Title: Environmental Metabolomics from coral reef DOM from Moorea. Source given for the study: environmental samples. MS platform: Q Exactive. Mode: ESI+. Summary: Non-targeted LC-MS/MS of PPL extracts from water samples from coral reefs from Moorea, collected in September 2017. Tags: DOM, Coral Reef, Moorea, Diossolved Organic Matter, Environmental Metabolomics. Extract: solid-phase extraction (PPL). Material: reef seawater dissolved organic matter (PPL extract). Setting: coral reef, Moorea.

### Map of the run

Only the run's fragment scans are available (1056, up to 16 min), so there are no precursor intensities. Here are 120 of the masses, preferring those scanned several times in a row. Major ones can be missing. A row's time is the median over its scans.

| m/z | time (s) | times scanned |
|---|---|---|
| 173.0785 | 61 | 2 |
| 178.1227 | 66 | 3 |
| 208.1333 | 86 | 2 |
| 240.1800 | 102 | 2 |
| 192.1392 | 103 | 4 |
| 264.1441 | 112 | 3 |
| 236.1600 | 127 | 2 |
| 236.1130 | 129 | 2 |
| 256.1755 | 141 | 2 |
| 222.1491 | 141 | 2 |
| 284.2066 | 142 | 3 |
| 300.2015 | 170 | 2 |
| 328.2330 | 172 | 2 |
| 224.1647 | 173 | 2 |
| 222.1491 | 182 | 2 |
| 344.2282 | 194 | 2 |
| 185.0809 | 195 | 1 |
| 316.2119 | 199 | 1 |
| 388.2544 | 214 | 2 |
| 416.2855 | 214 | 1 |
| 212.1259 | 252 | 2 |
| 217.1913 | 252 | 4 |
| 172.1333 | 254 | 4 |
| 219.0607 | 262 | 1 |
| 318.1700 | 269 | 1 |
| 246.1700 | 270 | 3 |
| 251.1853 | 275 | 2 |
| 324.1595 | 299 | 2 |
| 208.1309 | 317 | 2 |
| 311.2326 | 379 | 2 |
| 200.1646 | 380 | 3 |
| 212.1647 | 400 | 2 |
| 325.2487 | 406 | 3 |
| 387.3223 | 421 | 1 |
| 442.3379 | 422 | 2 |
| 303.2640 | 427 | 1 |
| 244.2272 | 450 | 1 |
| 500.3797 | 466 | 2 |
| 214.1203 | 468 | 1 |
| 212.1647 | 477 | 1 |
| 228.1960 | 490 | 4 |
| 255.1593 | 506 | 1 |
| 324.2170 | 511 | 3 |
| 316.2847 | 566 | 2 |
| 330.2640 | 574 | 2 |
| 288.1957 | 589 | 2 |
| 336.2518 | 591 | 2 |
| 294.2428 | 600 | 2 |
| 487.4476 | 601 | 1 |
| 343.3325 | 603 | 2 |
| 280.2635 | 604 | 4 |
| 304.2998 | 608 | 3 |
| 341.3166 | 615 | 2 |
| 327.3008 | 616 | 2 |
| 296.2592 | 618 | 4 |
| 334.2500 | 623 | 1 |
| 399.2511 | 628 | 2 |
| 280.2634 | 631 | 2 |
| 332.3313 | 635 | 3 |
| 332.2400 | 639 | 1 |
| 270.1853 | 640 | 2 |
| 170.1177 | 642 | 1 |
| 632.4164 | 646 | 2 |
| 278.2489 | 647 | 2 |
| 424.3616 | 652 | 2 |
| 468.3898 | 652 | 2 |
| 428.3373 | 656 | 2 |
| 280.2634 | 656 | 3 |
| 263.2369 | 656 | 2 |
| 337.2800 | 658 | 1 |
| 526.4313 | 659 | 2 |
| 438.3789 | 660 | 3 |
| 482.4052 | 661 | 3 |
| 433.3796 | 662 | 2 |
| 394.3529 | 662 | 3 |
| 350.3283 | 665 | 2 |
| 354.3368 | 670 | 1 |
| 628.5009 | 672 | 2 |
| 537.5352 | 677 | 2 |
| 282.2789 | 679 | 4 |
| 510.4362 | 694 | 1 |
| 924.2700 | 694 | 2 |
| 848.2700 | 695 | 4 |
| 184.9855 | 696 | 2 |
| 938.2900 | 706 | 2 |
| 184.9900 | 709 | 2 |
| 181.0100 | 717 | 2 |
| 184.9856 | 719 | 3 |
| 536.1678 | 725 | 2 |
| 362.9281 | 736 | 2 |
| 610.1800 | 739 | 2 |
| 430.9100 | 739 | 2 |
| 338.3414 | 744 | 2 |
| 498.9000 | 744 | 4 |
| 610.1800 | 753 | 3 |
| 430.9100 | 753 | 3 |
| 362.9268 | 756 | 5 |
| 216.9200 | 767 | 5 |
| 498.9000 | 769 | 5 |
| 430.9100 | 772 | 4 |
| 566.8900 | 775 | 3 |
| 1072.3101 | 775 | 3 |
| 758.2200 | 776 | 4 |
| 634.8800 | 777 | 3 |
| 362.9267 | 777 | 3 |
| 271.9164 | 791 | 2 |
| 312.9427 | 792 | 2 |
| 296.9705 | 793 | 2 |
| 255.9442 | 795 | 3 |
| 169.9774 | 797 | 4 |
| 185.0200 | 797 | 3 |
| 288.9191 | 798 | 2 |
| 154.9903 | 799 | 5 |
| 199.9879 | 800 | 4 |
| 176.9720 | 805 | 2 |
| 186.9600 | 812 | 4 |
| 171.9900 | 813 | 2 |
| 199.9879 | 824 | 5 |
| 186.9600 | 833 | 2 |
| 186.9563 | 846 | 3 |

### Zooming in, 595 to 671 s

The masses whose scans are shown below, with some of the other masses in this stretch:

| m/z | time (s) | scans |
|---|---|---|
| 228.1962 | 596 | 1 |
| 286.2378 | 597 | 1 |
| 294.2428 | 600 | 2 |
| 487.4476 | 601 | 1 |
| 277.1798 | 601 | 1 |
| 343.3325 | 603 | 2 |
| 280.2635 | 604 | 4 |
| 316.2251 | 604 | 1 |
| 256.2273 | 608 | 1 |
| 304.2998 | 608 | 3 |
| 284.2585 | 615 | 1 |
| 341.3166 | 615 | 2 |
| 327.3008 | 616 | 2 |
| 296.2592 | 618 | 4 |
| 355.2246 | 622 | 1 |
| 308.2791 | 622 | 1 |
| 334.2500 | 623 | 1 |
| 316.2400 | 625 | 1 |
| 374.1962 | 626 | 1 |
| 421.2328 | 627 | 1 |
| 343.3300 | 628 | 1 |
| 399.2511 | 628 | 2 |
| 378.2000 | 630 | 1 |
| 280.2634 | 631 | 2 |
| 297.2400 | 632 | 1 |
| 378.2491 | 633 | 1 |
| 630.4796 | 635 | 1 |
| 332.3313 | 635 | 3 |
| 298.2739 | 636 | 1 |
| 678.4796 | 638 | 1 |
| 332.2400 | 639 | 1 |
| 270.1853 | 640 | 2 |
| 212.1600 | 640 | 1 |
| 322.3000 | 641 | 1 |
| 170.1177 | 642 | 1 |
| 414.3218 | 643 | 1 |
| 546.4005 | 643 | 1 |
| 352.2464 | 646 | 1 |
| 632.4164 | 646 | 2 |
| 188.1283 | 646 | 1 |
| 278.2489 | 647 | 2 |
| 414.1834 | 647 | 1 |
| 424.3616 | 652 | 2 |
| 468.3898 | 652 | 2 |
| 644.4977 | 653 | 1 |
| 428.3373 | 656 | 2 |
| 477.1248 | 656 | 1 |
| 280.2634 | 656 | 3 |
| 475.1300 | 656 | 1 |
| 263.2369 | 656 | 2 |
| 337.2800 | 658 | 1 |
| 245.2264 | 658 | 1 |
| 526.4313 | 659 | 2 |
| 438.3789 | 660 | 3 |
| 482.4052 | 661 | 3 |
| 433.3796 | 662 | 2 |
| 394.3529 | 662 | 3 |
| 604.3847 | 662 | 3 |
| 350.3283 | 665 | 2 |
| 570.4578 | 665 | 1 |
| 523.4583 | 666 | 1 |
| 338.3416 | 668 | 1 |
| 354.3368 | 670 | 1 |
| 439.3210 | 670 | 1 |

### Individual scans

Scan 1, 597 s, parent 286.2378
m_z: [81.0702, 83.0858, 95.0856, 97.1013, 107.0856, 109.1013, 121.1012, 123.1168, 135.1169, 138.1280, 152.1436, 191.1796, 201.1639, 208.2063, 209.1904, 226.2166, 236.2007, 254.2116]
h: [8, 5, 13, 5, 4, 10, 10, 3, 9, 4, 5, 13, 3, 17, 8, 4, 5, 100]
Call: Ion C16H32NO3+, likely [M+H]+ of C16H31NO3; structure open.
Peak formulas, by exact mass:
81.0702: C6H9+
83.0858: C6H11+
95.0856: C7H11+ (loss of C9H21NO3)
97.1013: C7H13+ (loss of C9H19NO3)
107.0856: C8H11+
109.1013: C8H13+ (loss of C8H19NO3)
121.1012: C9H13+
135.1169: C10H15+
138.1280: C9H16N+ (loss of C7H16O3)
152.1436: C10H18N+ (loss of C6H14O3)
191.1796: C14H23+
208.2063: C14H26N+ (loss of C2H6O3)
209.1904: C14H25O+ (loss of C2H7NO2)
236.2007: C15H26NO+
254.2116: C15H28NO2+ (loss of CH4O)

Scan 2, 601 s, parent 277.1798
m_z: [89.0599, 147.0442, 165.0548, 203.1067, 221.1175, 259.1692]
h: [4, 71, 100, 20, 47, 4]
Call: Composition C17H25O3+; not identified further. Likely class: Cinnamic acids and derivatives.
Peak formulas, by exact mass:
147.0442: C9H7O2+ (loss of C8H18O)
165.0548: C9H9O3+ (loss of C8H16)
203.1067: C13H15O2+ (loss of C4H10O)
221.1175: C13H17O3+ (loss of C4H8)
259.1692: C17H23O2+ (loss of H2O)

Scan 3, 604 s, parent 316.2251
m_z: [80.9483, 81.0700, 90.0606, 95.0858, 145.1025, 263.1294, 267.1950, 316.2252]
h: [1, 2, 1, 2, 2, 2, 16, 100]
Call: A weak lead: FA 18:3;O amide, C18H31NO2, [M+Na]+. This ion alone may not settle the call.
Peak formulas, by exact mass:
81.0700: C6H9+
95.0858: C7H11+
316.2252: precursor

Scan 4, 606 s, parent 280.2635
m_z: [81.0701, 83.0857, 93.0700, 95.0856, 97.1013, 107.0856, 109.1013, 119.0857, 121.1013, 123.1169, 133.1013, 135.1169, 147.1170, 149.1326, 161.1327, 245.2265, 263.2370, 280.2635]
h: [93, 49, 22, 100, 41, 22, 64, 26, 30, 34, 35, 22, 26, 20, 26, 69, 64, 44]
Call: Composition C18H34NO+; not identified further. Likely class: Fatty Acyls.
Peak formulas, by exact mass:
81.0701: C6H9+ (loss of C12H25NO)
83.0857: C6H11+ (loss of C12H23NO)
93.0700: C7H9+ (loss of C11H25NO)
95.0856: C7H11+ (loss of C11H23NO)
97.1013: C7H13+ (loss of C11H21NO)
107.0856: C8H11+ (loss of C10H23NO)
109.1013: C8H13+ (loss of C10H21NO)
119.0857: C9H11+
121.1013: C9H13+ (loss of C9H21NO)
123.1169: C9H15+ (loss of C9H19NO)
133.1013: C10H13+
135.1169: C10H15+ (loss of C8H19NO)
147.1170: C11H15+
149.1326: C11H17+ (loss of C7H17NO)
245.2265: C18H29+ (loss of H2O + NH3)
263.2370: C18H31O+ (loss of NH3)
280.2635: precursor

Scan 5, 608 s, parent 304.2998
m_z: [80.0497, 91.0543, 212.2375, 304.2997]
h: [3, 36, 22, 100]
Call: [M]+ of C21H38N: Benzododecinium, CCCCCCCCCCCC[N+](C)(C)Cc1ccccc1, or an isomer much like it.
Peak formulas, by exact mass:
80.0497: C5H6N+
91.0543: C7H7+
212.2375: C14H30N+ (loss of C7H8)
304.2997: precursor

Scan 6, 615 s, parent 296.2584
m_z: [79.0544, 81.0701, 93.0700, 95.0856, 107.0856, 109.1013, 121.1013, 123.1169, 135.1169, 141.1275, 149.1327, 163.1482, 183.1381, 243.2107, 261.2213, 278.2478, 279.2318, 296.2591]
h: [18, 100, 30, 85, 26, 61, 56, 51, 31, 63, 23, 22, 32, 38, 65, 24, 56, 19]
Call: Composition C18H34NO2+; not identified further.
Peak formulas, by exact mass:
79.0544: C6H7+
81.0701: C6H9+
93.0700: C7H9+
95.0856: C7H11+
107.0856: C8H11+ (loss of C10H23NO2)
109.1013: C8H13+ (loss of C10H21NO2)
121.1013: C9H13+ (loss of C9H21NO2)
123.1169: C9H15+ (loss of C9H19NO2)
135.1169: C10H15+ (loss of C8H19NO2)
141.1275: C9H17O+ (loss of C9H17NO)
149.1327: C11H17+ (loss of C7H17NO2)
163.1482: C12H19+ (loss of C6H15NO2)
183.1381: C11H19O2+ (loss of C7H15N)
243.2107: C18H27+ (loss of 2 H2O + NH3)
261.2213: C18H29O+ (loss of H2O + NH3)
278.2478: C18H32NO+ (loss of H2O)
279.2318: C18H31O2+ (loss of NH3)
296.2591: precursor

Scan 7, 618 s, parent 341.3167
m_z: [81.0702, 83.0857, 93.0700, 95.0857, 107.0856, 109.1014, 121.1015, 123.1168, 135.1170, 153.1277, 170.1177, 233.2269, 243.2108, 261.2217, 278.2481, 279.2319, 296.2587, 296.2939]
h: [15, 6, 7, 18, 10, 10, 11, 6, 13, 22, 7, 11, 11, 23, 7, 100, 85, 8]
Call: Neutral losses: C2H7N to 296.2587. Small ions: 170.1177 C9H16NO2+, 153.1277 C10H17O+, 135.1170 C10H15+, 123.1168 C9H15+, 121.1015 C9H13+, 109.1014 C8H13+, 107.0856 C8H11+, 95.0857 C7H11+, 93.0700 C7H9+, 83.0857 C6H11+, 81.0702 C6H9+. Candidate ion formulas, none certain: C20H41N2O2+, score 0.25. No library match.

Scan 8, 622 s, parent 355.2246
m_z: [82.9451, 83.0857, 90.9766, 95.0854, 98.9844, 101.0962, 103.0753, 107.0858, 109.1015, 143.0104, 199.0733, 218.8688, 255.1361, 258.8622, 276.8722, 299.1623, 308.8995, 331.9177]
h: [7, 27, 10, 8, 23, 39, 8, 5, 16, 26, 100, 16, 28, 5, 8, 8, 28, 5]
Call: Ion C16H36O6P+, likely [M+H]+ of C16H35O6P; structure open.
Peak formulas, by exact mass:
83.0857: C6H11+
95.0854: C7H11+
98.9844: H4O4P+
101.0962: C6H13O+
103.0753: C5H11O2+
107.0858: C8H11+
109.1015: C8H13+
143.0104: C2H8O5P+
199.0733: C6H16O5P+ (loss of C10H20O)
255.1361: C10H24O5P+ (loss of C6H12O)
299.1623: C12H28O6P+ (loss of C4H8)
Candidates for C16H35O6P [M+H]+, with the chance of each:
CCCCOCCOP(=O)(OCCCC)OCCOCCCC (in silico) 21%
none of these 79%

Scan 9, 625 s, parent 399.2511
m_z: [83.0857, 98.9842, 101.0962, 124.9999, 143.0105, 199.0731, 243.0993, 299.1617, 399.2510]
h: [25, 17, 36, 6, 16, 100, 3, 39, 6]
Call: Level 2: Tri(butoxyethyl)phosphate | C18H39O7P | [M+H]+ | CCCCOCCOP(=O)(OCCOCCCC)OCCOCCCC Stereochemistry is not determined.
Peak formulas, by exact mass:
83.0857: C6H11+
98.9842: H4O4P+
101.0962: C6H13O+ from *CCOCCCC
124.9999: C2H6O4P+
143.0105: C2H8O5P+
199.0731: C6H16O5P+
243.0993: C8H20O6P+ (loss of C10H20O)
299.1617: C12H28O6P+ from *OP(=O)(OCCOCCCC)OCCOCCCC
399.2510: precursor

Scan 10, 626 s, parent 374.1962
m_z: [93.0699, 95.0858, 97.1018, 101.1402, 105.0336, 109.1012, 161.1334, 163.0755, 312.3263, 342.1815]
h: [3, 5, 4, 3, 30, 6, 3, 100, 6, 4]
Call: Ion C21H28NO5+, likely [M+NH4]+ of C21H24O5; structure open.
Peak formulas, by exact mass:
95.0858: C7H11+
97.1018: C7H13+
105.0336: C7H5O+
109.1012: C8H13+
163.0755: C10H11O2+
Candidates for C21H24O5 [M+NH4]+, with the chance of each:
CC(COC(C)C(C)OC(=O)c1ccccc1)OC(=O)c1ccccc1 (in silico) 16%
none of these 84%

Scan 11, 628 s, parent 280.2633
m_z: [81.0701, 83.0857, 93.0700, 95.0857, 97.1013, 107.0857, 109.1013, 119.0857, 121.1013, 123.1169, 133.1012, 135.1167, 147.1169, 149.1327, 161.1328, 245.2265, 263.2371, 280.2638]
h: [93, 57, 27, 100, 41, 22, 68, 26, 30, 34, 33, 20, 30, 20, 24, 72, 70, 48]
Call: Composition C18H34NO+; not identified further. Likely class: Fatty Acyls.
Peak formulas, by exact mass:
81.0701: C6H9+ (loss of C12H25NO)
83.0857: C6H11+ (loss of C12H23NO)
93.0700: C7H9+ (loss of C11H25NO)
95.0857: C7H11+ (loss of C11H23NO)
97.1013: C7H13+ (loss of C11H21NO)
107.0857: C8H11+ (loss of C10H23NO)
109.1013: C8H13+ (loss of C10H21NO)
119.0857: C9H11+
121.1013: C9H13+ (loss of C9H21NO)
123.1169: C9H15+ (loss of C9H19NO)
133.1012: C10H13+
135.1167: C10H15+ (loss of C8H19NO)
147.1169: C11H15+
149.1327: C11H17+ (loss of C7H17NO)
245.2265: C18H29+ (loss of H2O + NH3)
263.2371: C18H31O+ (loss of NH3)
280.2638: precursor

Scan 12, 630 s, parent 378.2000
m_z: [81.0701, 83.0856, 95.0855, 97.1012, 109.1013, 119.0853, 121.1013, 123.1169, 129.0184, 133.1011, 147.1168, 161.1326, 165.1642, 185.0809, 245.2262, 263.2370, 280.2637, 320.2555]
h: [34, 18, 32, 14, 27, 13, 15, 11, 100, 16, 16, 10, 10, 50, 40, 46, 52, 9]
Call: Small ions: 165.1642 C12H21+, 161.1326 C12H17+, 147.1168 C11H15+, 133.1011 C10H13+, 129.0184 C5H5O4+, 123.1169 C9H15+, 121.1013 C9H13+, 119.0853 C9H11+, 109.1013 C8H13+, 97.1012 C7H13+, 95.0855 C7H11+, 83.0856 C6H11+, 81.0701 C6H9+. No confident formula. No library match.

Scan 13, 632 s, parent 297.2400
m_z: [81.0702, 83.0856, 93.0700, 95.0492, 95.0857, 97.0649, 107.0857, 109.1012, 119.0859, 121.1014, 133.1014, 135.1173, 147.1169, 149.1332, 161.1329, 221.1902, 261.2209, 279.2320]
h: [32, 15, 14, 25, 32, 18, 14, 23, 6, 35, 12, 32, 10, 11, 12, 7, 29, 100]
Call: Small ions: 97.0649 C6H9O+, 95.0857 C7H11+, 95.0492 C6H7O+, 93.0700 C7H9+, 83.0856 C6H11+, 81.0702 C6H9+. No confident formula. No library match.

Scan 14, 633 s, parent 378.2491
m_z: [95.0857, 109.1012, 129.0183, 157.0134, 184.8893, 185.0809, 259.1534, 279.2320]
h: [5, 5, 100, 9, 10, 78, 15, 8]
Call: [M+NH4]+ of C18H32O7: Tributyl citrate, CCCCOC(=O)CC(O)(CC(=O)OCCCC)C(=O)OCCCC, or an isomer much like it.
Peak formulas, by exact mass:
95.0857: C7H11+
109.1012: C8H13+
129.0183: C5H5O4+
157.0134: C6H5O5+
185.0809: C9H13O4+
259.1534: C13H23O5+ (loss of C5H13NO2)
Candidates for C18H32O7 [M+NH4]+, with the chance of each:
Tributyl citrate, CCCCOC(=O)CC(O)(CC(=O)OCCCC)C(=O)OCCCC 28%
tris(2-methylpropyl) 2-hydroxypropane-1,2,3-tricarboxylate, CC(C)COC(=O)CC(O)(CC(=O)OCC(C)C)C(=O)OCC(C)C 5%
none of these 67%

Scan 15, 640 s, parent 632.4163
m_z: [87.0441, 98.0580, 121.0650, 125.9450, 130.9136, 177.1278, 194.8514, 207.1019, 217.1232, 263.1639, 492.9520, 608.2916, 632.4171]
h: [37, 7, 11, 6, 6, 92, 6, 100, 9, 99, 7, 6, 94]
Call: Ion C36H58NO8+, likely [M+NH4]+ of C36H54O8; structure open.
Peak formulas, by exact mass:
87.0441: C4H7O2+
121.0650: C8H9O+
177.1278: C12H17O+
207.1019: C12H15O3+
217.1232: C14H17O2+
263.1639: C16H23O3+
632.4171: precursor
Candidates for C36H54O8 [M+NH4]+, with the chance of each:
Cc1cc(CCC(=O)OCCOCCCCOCCOC(=O)CCc2cc(C)c(O)c(C(C)(C)C)c2)cc(C(C)(C)C)c1O (in silico) 16%
none of these 84%

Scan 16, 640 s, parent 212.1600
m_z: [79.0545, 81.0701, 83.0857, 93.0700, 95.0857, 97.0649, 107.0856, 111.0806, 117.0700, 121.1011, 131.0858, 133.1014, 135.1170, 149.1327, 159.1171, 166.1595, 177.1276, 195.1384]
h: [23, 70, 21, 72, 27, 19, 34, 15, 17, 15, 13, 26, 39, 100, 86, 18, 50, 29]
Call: No confident formula. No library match.

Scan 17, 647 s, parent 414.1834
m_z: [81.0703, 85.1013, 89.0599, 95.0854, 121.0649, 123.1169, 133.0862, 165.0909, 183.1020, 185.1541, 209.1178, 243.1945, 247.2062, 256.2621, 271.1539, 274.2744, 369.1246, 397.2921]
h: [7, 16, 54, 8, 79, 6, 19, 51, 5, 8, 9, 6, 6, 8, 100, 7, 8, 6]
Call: Small ions: 133.0862 C6H13O3+, 123.1169 C9H15+, 121.0649 C8H9O+, 95.0854 C7H11+, 89.0599 C4H9O2+, 85.1013 C6H13+, 81.0703 C6H9+. No confident formula. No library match.

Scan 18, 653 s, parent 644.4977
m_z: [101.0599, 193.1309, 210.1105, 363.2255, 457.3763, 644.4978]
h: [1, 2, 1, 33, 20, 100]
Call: Ion C36H67N3NaO5+, likely [M+Na]+ of C36H67N3O5; structure open.
Peak formulas, by exact mass:
193.1309: C9H18N2NaO+
210.1105: C9H17NNaO3+
363.2255: C18H32N2NaO4+
457.3763: C27H50N2NaO2+ (loss of C9H17NO3)
644.4978: precursor

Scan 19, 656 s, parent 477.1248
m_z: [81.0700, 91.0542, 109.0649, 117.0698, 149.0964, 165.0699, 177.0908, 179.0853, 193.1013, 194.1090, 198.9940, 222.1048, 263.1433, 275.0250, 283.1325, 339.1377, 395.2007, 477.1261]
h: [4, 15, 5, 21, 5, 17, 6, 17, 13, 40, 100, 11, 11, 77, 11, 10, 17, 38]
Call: Candidate ion formulas, none certain: C30H22O4P+, score 0.71. Top candidate: [M+H]+ of C30H21O4P. Assuming C30H22O4P+: fragments: 193.1013 C15H13+, 179.0853 C14H11+, 165.0699 C13H9+, 117.0698 C9H9+, 109.0649 C7H9O+, 91.0542 C7H7+, 81.0700 C6H9+. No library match.

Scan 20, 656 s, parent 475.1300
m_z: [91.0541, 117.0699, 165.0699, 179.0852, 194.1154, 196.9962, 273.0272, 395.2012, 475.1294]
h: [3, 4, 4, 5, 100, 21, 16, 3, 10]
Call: Candidate ion formulas, none certain: C26H20FN2O6+, score 0.13. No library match.

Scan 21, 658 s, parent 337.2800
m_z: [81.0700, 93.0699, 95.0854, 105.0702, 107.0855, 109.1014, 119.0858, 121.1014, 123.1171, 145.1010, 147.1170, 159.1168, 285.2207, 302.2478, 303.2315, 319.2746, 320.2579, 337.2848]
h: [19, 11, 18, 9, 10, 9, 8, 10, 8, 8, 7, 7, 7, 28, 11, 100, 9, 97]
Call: Small ions: 123.1171 C9H15+, 121.1014 C9H13+, 119.0858 C9H11+, 109.1014 C8H13+, 107.0855 C8H11+, 105.0702 C8H9+, 95.0854 C7H11+, 93.0699 C7H9+, 81.0700 C6H9+. No confident formula. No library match.

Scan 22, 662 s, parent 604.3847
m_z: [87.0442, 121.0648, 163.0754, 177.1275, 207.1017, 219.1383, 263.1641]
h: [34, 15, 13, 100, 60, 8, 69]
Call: Likely Cc1cc(CCC(=O)OCCOCCOCCOC(=O)CCc2cc(C)c(O)c(C(C)(C)C)c2)cc(C(C)(C)C)c1O (C34H50O8, [M+NH4]+). Likely class: Benzene and substituted derivatives.
Peak formulas, by exact mass:
87.0442: C4H7O2+
121.0648: C8H9O+
163.0754: C10H11O2+
177.1275: C12H17O+ from *Cc1cc(C)c(O)c(C(C)(C)C)c1
207.1017: C12H15O3+
219.1383: C14H19O2+ from *C(=O)CCc1cc(C)c(O)c(C(C)(C)C)c1
263.1641: C16H23O3+ from *CCOC(=O)CCc1cc(C)c(O)c(C(C)(C)C)c1
Candidates for C34H50O8 [M+NH4]+, with the chance of each:
Cc1cc(CCC(=O)OCCOCCOCCOC(=O)CCc2cc(C)c(O)c(C(C)(C)C)c2)cc(C(C)(C)C)c1O 85%
none of these 15%

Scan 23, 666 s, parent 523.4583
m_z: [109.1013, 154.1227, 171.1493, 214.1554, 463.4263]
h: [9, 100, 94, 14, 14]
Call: Candidate ion formulas, none certain: C30H59N4O3+, score 0.63. Top candidate: [M+H]+ of C30H58N4O3. Assuming C30H59N4O3+: fragments: 463.4263 C29H55N2O2+, 214.1554 C10H20N3O2+, 171.1493 C9H19N2O+, 154.1227 C9H16NO+, 109.1013 C8H13+. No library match.

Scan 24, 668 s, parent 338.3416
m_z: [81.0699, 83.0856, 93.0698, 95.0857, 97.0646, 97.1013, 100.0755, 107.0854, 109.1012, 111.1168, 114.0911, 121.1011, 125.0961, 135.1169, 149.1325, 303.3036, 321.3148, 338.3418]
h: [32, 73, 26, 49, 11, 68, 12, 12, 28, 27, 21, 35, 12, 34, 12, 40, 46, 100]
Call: Ion C22H44NO+, likely [M+H]+ of C22H43NO; structure open.
Peak formulas, by exact mass:
81.0699: C6H9+
83.0856: C6H11+
93.0698: C7H9+
95.0857: C7H11+
97.0646: C6H9O+
97.1013: C7H13+
100.0755: C5H10NO+
107.0854: C8H11+
109.1012: C8H13+
111.1168: C8H15+
114.0911: C6H12NO+
121.1011: C9H13+
125.0961: C8H13O+
135.1169: C10H15+
149.1325: C11H17+
303.3036: C22H39+ (loss of H2O + NH3)
321.3148: C22H41O+ (loss of NH3)
338.3418: precursor

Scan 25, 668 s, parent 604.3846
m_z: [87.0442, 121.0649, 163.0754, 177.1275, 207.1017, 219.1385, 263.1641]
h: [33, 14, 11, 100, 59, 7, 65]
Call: Likely Cc1cc(CCC(=O)OCCOCCOCCOC(=O)CCc2cc(C)c(O)c(C(C)(C)C)c2)cc(C(C)(C)C)c1O (C34H50O8, [M+NH4]+). Likely class: Benzene and substituted derivatives.
Peak formulas, by exact mass:
87.0442: C4H7O2+
121.0649: C8H9O+
163.0754: C10H11O2+
177.1275: C12H17O+ from *Cc1cc(C)c(O)c(C(C)(C)C)c1
207.1017: C12H15O3+
219.1385: C14H19O2+ from *C(=O)CCc1cc(C)c(O)c(C(C)(C)C)c1
263.1641: C16H23O3+ from *CCOC(=O)CCc1cc(C)c(O)c(C(C)(C)C)c1
Candidates for C34H50O8 [M+NH4]+, with the chance of each:
Cc1cc(CCC(=O)OCCOCCOCCOC(=O)CCc2cc(C)c(O)c(C(C)(C)C)c2)cc(C(C)(C)C)c1O 85%
none of these 15%

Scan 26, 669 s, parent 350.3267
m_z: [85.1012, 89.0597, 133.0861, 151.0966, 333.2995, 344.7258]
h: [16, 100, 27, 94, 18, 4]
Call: Tentatively 2-[2-(2-tridecoxyethoxy)ethoxy]ethanol, CCCCCCCCCCCCCOCCOCCOCCO or a related isomer (C19H40O4, [M+NH4]+).
Peak formulas, by exact mass:
85.1012: C6H13+
151.0966: C6H15O4+ (loss of C13H29N)
333.2995: C19H41O4+ (loss of NH3)

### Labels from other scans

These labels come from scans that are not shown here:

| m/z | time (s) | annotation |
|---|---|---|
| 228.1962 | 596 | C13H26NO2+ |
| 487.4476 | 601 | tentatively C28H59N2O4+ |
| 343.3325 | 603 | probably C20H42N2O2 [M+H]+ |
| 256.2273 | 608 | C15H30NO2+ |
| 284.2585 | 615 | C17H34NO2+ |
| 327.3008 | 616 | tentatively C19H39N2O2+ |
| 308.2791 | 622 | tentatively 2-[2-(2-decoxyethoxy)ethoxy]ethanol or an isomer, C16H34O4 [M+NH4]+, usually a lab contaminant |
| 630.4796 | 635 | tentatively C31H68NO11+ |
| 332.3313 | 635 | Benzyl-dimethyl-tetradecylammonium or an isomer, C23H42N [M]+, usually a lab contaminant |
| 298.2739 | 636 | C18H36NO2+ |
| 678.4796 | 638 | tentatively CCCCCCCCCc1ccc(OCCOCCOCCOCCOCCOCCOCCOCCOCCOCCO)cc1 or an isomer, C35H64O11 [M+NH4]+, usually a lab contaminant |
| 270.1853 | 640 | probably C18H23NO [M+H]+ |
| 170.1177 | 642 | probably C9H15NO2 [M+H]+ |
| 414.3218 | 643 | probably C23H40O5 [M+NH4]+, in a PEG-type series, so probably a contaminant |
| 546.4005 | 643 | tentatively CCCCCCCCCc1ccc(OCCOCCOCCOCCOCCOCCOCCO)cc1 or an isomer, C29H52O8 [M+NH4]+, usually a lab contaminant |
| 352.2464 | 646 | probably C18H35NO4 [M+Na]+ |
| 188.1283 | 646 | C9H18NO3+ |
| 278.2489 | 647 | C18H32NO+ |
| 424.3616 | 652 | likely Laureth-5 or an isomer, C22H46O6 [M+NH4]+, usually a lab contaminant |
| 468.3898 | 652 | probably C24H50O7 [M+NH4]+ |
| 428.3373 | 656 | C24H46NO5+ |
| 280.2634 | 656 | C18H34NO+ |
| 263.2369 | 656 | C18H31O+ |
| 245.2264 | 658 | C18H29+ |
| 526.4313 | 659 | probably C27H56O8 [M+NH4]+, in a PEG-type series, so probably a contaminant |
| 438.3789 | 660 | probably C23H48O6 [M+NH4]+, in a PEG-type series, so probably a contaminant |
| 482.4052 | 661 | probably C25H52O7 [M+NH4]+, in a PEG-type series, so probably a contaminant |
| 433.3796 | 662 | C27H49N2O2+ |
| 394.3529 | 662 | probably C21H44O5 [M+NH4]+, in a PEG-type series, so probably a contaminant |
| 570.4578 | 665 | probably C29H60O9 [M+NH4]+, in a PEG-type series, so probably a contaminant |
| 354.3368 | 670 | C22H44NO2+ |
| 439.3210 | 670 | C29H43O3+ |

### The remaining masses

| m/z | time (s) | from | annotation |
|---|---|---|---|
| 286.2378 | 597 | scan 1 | probably C16H31NO3 [M+H]+ |
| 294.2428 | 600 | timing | probably [M+H]+ of the molecule that gives 316.2251 (tentatively FA 18:3;O amide) |
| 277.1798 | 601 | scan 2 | C17H25O3+ |
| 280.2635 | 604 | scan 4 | C18H34NO+ |
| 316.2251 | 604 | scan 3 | tentatively FA 18:3;O amide, C18H31NO2 [M+Na]+ |
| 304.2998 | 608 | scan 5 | Benzododecinium or an isomer, C21H38N [M]+, usually a lab contaminant |
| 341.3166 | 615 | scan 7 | not assigned |
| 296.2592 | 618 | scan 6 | C18H34NO2+ |
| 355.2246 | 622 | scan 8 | probably C16H35O6P [M+H]+ |
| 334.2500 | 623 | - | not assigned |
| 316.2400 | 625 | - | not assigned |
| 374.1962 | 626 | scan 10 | probably C21H24O5 [M+NH4]+ |
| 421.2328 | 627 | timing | probably [M+Na]+ of the molecule that gives 399.2511 (putatively Tri(butoxyethyl)phosphate), usually a lab contaminant |
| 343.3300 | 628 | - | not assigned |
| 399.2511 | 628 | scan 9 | putatively Tri(butoxyethyl)phosphate, C18H39O7P [M+H]+, usually a lab contaminant |
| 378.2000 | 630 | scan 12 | not assigned |
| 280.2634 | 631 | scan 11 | C18H34NO+ |
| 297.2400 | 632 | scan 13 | not assigned |
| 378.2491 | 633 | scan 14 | Tributyl citrate or an isomer, C18H32O7 [M+NH4]+, usually a lab contaminant |
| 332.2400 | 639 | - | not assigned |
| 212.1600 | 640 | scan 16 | not assigned |
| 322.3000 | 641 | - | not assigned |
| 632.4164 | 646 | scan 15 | probably C36H54O8 [M+NH4]+ |
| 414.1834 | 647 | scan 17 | not assigned |
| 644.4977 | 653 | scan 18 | probably C36H67N3O5 [M+Na]+ |
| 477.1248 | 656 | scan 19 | not assigned |
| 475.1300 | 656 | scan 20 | not assigned |
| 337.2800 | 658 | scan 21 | not assigned |
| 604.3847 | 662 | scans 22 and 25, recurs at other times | likely Cc1cc(CCC(=O)OCCOCCOCCOC(=O)CCc2cc(C)c(O)c(C(C)(C)C)c2)cc(C(C)(C)C)c1O, C34H50O8 [M+NH4]+, usually a lab contaminant (perhaps background, or a peak's tail) |
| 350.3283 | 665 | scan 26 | tentatively 2-[2-(2-tridecoxyethoxy)ethoxy]ethanol or an isomer, C19H40O4 [M+NH4]+, usually a lab contaminant |
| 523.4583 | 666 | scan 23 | not assigned |
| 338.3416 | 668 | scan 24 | probably C22H43NO [M+H]+ |

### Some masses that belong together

- At 604 s, 2 masses probably come from one molecule, tentatively FA 18:3;O amide (C18H31NO2): 316.2251 [M+Na]+ and 294.2428 [M+H]+.
- At 628 s, 2 masses probably come from one molecule, putatively Tri(butoxyethyl)phosphate (C18H39O7P), usually a lab contaminant: 399.2511 [M+H]+ and 421.2328 [M+Na]+.